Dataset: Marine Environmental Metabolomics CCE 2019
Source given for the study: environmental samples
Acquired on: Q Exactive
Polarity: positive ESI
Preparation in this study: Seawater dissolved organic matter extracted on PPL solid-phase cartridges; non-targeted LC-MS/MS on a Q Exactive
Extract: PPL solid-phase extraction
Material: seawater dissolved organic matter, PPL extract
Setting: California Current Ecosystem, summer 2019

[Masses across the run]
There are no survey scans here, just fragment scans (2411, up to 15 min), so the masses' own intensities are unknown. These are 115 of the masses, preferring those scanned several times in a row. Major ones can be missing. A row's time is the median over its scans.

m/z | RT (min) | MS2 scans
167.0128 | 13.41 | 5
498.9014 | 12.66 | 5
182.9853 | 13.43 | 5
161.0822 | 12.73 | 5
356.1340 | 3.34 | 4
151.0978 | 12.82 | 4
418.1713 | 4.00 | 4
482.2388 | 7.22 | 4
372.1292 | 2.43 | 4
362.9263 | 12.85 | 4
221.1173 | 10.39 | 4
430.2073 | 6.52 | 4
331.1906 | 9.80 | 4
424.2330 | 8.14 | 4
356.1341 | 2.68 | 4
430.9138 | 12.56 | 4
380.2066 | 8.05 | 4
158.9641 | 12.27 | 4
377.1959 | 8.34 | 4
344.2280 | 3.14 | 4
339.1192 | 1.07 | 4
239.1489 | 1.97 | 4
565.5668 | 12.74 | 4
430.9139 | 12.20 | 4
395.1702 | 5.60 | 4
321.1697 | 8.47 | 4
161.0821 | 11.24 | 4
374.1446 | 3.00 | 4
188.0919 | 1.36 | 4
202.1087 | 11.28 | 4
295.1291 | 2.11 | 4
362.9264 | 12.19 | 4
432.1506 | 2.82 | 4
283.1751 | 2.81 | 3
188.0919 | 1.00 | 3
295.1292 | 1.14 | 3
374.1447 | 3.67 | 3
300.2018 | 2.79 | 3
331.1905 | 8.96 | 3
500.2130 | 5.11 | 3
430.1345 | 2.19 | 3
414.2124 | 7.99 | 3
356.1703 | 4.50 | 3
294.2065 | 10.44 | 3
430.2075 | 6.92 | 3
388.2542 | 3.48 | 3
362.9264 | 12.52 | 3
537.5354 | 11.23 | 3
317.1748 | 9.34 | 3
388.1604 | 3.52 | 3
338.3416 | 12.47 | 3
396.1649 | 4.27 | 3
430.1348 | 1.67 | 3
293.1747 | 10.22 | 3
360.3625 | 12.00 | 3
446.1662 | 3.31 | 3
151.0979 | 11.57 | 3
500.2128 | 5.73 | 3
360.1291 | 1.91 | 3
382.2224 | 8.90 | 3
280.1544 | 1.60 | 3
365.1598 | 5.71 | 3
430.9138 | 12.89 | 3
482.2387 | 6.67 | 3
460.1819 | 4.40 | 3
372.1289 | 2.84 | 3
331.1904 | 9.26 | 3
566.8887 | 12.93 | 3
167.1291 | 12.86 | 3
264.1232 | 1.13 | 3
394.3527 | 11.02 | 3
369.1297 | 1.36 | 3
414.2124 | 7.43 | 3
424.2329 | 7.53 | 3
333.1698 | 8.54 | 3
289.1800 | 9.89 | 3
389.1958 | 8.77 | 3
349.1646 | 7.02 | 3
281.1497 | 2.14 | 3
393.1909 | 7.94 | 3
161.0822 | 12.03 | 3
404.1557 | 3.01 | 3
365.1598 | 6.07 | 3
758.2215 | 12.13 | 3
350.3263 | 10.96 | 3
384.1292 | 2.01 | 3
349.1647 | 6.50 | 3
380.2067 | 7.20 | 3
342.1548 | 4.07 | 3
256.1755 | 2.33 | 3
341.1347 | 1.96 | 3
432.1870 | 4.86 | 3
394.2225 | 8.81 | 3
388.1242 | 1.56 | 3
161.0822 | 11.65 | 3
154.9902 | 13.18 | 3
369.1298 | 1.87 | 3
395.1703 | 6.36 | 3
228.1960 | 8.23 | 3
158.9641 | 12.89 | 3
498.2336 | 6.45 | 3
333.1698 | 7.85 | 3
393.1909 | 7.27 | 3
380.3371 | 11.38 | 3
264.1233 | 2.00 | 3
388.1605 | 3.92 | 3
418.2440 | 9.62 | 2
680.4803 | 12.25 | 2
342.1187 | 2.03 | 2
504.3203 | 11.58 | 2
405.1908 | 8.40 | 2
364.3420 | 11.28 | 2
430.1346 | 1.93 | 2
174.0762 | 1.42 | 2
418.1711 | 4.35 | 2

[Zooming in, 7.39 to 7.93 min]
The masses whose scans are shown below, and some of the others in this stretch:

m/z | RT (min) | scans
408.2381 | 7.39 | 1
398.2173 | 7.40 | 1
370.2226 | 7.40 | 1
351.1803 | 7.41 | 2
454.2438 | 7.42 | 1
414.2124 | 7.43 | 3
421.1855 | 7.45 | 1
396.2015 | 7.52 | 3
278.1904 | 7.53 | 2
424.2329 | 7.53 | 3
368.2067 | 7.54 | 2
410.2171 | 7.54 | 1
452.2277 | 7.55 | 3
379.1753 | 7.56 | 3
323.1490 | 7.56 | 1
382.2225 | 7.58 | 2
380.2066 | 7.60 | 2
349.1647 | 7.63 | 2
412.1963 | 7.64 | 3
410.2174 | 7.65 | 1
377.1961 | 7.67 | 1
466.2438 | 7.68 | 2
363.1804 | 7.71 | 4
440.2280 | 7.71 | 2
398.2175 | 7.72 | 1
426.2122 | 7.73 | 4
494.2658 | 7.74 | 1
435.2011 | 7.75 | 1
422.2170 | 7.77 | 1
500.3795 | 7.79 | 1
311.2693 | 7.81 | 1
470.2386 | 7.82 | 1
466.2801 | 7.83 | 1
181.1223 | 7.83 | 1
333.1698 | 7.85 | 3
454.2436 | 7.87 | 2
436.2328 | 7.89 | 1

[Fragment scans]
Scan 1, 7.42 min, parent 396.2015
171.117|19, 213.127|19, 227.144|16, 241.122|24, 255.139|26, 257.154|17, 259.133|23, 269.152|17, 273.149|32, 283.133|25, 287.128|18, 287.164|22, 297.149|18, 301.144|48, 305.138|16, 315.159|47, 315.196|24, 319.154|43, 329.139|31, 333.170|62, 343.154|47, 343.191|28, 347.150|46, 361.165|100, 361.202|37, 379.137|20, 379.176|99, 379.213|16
Assigned product ions: 379.176 C20H27O7+, 361.165 C20H25O6+. Likely formula C20H26O7 ([M+NH4]+, ion C20H30NO7+).

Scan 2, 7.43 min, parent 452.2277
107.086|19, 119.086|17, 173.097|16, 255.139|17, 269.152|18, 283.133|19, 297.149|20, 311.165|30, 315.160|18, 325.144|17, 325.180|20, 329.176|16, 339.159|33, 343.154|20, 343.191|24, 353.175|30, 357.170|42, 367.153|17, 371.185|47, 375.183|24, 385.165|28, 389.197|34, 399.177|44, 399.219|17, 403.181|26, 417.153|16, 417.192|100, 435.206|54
Fragment formulas: 417.192 C23H29O7+, 357.170 C21H25O5+. Likely formula C23H30O8 ([M+NH4]+, ion C23H34NO8+).

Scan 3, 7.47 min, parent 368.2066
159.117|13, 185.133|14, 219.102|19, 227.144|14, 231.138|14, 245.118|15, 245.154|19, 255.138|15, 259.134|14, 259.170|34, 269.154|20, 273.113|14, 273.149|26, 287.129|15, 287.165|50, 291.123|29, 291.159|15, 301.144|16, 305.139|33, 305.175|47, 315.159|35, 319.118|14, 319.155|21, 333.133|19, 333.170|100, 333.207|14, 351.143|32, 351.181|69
Likely formula C19H26O6 ([M+NH4]+, ion C19H30NO6+).

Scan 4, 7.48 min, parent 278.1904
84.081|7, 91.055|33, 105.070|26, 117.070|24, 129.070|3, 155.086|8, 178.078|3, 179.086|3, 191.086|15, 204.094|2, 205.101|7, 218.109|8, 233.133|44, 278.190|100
Losses: C2H7N (dimethylamine or ethylamine) to 233.133. Characteristic ions: 91.055 benzyl/tropylium. Amitriptyline, C20H23N, [M+H]+, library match (level 2). SMILES N(C)(C)CCC=C1c2ccccc2CCc2ccccc21

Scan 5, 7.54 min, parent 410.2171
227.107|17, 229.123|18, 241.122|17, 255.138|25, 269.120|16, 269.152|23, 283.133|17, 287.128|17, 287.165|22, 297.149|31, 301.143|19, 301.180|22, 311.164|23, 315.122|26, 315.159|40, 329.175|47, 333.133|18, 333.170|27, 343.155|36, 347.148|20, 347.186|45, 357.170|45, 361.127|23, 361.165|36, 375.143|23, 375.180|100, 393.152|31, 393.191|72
Peaks explained: 393.191 C21H29O7+, 375.180 C21H27O6+, 329.175 C20H25O4+. Likely formula C21H28O7 ([M+NH4]+, ion C21H32NO7+).

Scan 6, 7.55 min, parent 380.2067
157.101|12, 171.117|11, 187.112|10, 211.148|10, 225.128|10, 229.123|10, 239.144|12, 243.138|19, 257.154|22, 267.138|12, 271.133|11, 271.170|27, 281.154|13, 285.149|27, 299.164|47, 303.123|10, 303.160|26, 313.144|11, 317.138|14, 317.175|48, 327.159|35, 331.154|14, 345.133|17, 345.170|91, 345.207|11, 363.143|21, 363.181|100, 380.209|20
Assigned product ions: 363.181 C20H27O6+, 345.170 C20H25O5+, 317.175 C19H25O4+, 299.164 C19H23O3+. Likely formula C20H26O6 ([M+NH4]+, ion C20H30NO6+).

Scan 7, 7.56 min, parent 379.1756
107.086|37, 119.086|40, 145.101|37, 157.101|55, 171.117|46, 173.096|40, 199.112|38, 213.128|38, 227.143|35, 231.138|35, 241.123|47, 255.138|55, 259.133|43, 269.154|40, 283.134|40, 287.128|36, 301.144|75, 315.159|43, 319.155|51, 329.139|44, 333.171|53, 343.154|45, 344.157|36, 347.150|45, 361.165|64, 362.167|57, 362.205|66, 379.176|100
Likely formula C20H26O7 ([M+H]+, ion C20H27O7+).
Ranked candidates for C20H26O7 [M+H]+:
- COC(=O)CC1OC(=O)C=C2C3(C)CCCC(C)(C(C)=O)C3C(O)C3OC213 (0.15)
- COC1C2OC(=O)C(C2C(C)C)C2C3OC3C3(CC(C(C)=O)C(=O)O3)C12C (in silico) (0.03)
- none of these (0.82)

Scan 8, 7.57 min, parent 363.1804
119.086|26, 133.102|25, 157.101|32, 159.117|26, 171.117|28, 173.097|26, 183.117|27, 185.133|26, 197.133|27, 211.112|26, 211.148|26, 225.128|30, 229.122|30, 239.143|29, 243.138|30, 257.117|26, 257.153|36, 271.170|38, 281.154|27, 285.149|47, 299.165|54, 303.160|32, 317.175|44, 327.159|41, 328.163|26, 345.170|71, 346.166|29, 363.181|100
Peaks explained: 345.170 C20H25O5+, 327.159 C20H23O4+, 317.175 C19H25O4+, 299.165 C19H23O3+, 285.149 C18H21O3+, 271.170 C18H23O2+. Composition C20H27O6+; not identified further.

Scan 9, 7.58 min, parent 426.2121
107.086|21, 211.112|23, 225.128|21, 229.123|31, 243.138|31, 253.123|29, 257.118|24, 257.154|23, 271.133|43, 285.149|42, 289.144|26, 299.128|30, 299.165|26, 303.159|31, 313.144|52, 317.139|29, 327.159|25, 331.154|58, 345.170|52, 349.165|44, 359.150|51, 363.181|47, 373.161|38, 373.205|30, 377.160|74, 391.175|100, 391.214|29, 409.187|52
Assigned product ions: 391.175 C21H27O7+, 377.160 C20H25O7+. Likely formula C21H28O8 ([M+NH4]+, ion C21H32NO8+).

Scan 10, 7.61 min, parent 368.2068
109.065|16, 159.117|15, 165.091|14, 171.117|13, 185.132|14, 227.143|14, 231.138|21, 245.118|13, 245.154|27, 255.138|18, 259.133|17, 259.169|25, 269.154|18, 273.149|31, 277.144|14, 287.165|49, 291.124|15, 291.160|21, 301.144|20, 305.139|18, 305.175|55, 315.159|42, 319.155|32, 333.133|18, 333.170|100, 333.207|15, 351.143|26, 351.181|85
Fragments: 351.181 C19H27O6+, 333.170 C19H25O5+. Likely formula C19H26O6 ([M+NH4]+, ion C19H30NO6+).

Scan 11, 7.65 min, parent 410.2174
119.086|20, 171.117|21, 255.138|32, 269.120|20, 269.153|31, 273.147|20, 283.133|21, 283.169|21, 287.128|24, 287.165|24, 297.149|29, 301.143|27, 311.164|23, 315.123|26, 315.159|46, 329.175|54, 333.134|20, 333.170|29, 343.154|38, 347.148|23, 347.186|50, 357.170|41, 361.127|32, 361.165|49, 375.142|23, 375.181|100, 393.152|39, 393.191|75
Fragments: 393.191 C21H29O7+, 375.181 C21H27O6+. Likely formula C21H28O7 ([M+NH4]+, ion C21H32NO7+).

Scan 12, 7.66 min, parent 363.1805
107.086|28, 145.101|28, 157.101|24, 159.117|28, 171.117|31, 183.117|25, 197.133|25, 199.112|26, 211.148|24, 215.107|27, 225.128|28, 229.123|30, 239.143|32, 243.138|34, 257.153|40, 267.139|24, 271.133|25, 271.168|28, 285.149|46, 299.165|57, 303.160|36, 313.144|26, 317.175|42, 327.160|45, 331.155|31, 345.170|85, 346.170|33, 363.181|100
Composition C20H27O6+; not identified further.

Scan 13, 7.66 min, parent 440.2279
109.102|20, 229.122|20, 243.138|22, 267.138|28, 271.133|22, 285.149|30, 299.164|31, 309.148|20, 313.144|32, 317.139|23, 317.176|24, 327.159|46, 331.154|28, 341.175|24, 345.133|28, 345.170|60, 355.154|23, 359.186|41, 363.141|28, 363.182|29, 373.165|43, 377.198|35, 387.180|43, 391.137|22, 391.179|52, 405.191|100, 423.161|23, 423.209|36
Likely formula C22H30O8 ([M+NH4]+, ion C22H34NO8+).

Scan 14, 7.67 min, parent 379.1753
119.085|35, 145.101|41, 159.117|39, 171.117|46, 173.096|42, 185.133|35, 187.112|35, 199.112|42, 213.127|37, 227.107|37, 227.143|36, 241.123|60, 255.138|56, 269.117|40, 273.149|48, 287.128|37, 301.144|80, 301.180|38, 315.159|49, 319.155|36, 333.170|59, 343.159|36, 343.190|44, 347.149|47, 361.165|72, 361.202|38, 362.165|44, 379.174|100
Fragment formulas: 361.165 C20H25O6+, 301.144 C18H21O4+, 241.123 C16H17O2+. Likely formula C20H26O7 ([M+H]+, ion C20H27O7+).
Ranked candidates for C20H26O7 [M+H]+:
- COC(=O)CC1OC(=O)C=C2C3(C)CCCC(C)(C(C)=O)C3C(O)C3OC213 (0.11)
- COC1C2OC(=O)C(C2C(C)C)C2C3OC3C3(CC(C(C)=O)C(=O)O3)C12C (in silico) (0.05)
- COC(=O)C1C2C3(CC(O)C(O)C2(C)C(=O)O3)C2CCC3(C)CC12CC3=O (0.03)
- none of these (0.81)

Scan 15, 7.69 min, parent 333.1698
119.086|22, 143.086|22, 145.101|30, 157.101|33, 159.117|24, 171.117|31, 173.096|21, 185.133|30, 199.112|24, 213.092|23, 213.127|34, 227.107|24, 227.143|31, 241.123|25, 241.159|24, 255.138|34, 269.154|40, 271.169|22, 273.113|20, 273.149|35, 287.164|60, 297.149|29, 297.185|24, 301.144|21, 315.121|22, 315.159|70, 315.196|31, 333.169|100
Composition C19H25O5+; not identified further.

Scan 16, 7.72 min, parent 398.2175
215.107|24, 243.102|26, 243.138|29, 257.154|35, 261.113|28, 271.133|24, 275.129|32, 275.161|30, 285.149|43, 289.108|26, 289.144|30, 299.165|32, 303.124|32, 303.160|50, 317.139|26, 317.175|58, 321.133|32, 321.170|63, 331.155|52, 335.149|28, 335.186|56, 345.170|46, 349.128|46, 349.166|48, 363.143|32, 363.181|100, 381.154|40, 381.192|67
Fragment formulas: 381.192 C20H29O7+, 363.181 C20H27O6+, 321.170 C18H25O5+. Likely formula C20H28O7 ([M+NH4]+, ion C20H32NO7+).

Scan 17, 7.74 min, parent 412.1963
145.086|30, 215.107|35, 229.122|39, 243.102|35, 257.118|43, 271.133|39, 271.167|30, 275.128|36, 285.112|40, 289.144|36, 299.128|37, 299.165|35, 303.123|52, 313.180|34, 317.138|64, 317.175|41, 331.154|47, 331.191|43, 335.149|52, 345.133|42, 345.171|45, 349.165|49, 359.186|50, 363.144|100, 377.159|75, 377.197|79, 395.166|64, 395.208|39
Fragment formulas: 363.144 C19H23O7+, 335.149 C18H23O6+, 317.138 C18H21O5+, 303.123 C17H19O5+. Likely formula C20H26O8 ([M+NH4]+, ion C20H30NO8+).

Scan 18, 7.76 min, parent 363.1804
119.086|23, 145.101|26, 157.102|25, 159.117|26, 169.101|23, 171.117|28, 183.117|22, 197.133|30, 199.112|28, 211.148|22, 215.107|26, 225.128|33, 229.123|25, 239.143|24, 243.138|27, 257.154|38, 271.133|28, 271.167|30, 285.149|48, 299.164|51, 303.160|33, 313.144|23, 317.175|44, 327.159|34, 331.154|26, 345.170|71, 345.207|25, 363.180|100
Fragments: 345.170 C20H25O5+, 317.175 C19H25O4+, 299.164 C19H23O3+, 285.149 C18H21O3+. Composition C20H27O6+; not identified further.

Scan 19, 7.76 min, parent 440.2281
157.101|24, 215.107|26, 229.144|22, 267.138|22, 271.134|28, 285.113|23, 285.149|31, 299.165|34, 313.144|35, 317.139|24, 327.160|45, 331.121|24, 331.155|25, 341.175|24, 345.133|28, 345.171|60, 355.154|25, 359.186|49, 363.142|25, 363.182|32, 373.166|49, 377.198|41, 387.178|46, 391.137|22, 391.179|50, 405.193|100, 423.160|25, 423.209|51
Fragments: 405.193 C22H29O7+, 373.166 C21H25O6+, 359.186 C21H27O5+, 345.171 C20H25O5+. Likely formula C22H30O8 ([M+NH4]+, ion C22H34NO8+).

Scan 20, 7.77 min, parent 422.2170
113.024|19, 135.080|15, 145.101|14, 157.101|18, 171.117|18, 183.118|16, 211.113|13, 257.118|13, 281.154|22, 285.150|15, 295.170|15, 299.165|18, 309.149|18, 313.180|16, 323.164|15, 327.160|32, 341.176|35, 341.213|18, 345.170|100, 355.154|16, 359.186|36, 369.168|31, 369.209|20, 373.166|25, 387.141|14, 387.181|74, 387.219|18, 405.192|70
Peaks explained: 405.192 C22H29O7+, 387.181 C22H27O6+, 359.186 C21H27O5+, 345.170 C20H25O5+, 341.176 C21H25O4+, 327.160 C20H23O4+. Likely formula C22H28O7 ([M+NH4]+, ion C22H32NO7+).

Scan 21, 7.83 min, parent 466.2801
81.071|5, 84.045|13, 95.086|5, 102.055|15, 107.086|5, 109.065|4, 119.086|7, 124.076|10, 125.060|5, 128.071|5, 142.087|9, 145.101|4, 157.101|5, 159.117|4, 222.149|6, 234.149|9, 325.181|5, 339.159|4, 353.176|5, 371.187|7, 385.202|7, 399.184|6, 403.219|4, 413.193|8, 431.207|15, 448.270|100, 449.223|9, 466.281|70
Fragments: 448.270 C25H38NO6+, 102.055 C4H8NO2+, 84.045 C4H6NO+. Composition C25H40NO7+; not identified further.

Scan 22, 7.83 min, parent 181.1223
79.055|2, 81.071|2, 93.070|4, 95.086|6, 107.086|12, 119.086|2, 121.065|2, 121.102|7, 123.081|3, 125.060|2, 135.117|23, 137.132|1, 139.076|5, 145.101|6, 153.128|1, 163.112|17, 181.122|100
Losses: H2O (water) to 163.112, CH2O2 (formic acid (or H2O + CO)) to 135.117. Putatively Dihydroactinidiolide (C11H16O2, [M+H]+): C1CCC2(C)OC(=O)C=C2C1(C)C A positional isomer or stereoisomer could give the same spectrum. Compound class: Organoheterocyclic compounds / Benzofurans.

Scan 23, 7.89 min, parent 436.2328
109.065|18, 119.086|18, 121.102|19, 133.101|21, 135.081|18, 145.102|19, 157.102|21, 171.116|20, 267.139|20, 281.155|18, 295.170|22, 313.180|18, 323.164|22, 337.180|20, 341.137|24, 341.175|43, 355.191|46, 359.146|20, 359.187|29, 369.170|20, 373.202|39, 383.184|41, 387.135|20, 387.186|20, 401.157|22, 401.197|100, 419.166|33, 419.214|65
Fragment formulas: 401.197 C23H29O6+, 373.202 C22H29O5+, 359.187 C21H27O5+, 355.191 C22H27O4+, 341.175 C21H25O4+, 295.170 C20H23O2+. Likely formula C23H30O7 ([M+NH4]+, ion C23H34NO7+).

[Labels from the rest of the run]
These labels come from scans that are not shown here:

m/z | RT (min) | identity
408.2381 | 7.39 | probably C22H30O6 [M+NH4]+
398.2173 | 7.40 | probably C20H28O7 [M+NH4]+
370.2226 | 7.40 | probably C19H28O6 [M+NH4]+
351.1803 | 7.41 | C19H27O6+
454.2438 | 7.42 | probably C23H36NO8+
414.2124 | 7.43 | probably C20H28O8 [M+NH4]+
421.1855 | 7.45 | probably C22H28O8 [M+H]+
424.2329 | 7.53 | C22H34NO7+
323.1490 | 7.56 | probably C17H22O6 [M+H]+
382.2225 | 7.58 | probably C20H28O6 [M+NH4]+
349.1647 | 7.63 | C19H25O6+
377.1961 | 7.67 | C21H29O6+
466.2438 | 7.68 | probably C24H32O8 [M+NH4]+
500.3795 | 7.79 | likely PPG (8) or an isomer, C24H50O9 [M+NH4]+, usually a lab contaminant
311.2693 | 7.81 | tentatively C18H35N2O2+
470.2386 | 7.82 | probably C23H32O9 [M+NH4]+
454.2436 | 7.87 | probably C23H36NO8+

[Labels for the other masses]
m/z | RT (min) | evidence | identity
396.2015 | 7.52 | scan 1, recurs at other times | probably C20H26O7 [M+NH4]+ (perhaps background, or a peak's tail)
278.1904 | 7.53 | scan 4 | putatively Amitriptyline, C20H23N [M+H]+
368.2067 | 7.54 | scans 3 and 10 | probably C19H26O6 [M+NH4]+
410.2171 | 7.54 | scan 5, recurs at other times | probably C21H28O7 [M+NH4]+ (perhaps background, or a peak's tail)
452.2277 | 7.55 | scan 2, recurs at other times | probably C23H30O8 [M+NH4]+ (perhaps background, or a peak's tail)
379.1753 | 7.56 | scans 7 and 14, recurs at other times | probably C20H26O7 [M+H]+ (perhaps background, or a peak's tail)
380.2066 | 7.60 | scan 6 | probably C20H26O6 [M+NH4]+
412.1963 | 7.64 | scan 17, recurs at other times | probably C20H26O8 [M+NH4]+ (perhaps background, or a peak's tail)
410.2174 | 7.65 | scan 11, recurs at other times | probably C21H28O7 [M+NH4]+ (perhaps background, or a peak's tail)
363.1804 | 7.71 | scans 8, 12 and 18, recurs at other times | C20H27O6+ (perhaps background, or a peak's tail)
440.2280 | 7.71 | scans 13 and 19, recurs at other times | probably C22H30O8 [M+NH4]+ (perhaps background, or a peak's tail)
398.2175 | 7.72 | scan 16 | probably C20H28O7 [M+NH4]+
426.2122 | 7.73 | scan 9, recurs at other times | probably C21H28O8 [M+NH4]+ (perhaps background, or a peak's tail)
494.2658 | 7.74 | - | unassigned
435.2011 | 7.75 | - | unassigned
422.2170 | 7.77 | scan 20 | probably C22H28O7 [M+NH4]+
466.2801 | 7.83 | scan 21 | C25H40NO7+
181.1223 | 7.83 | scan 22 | putatively Dihydroactinidiolide, C11H16O2 [M+H]+
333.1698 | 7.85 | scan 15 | C19H25O5+
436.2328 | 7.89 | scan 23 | probably C23H30O7 [M+NH4]+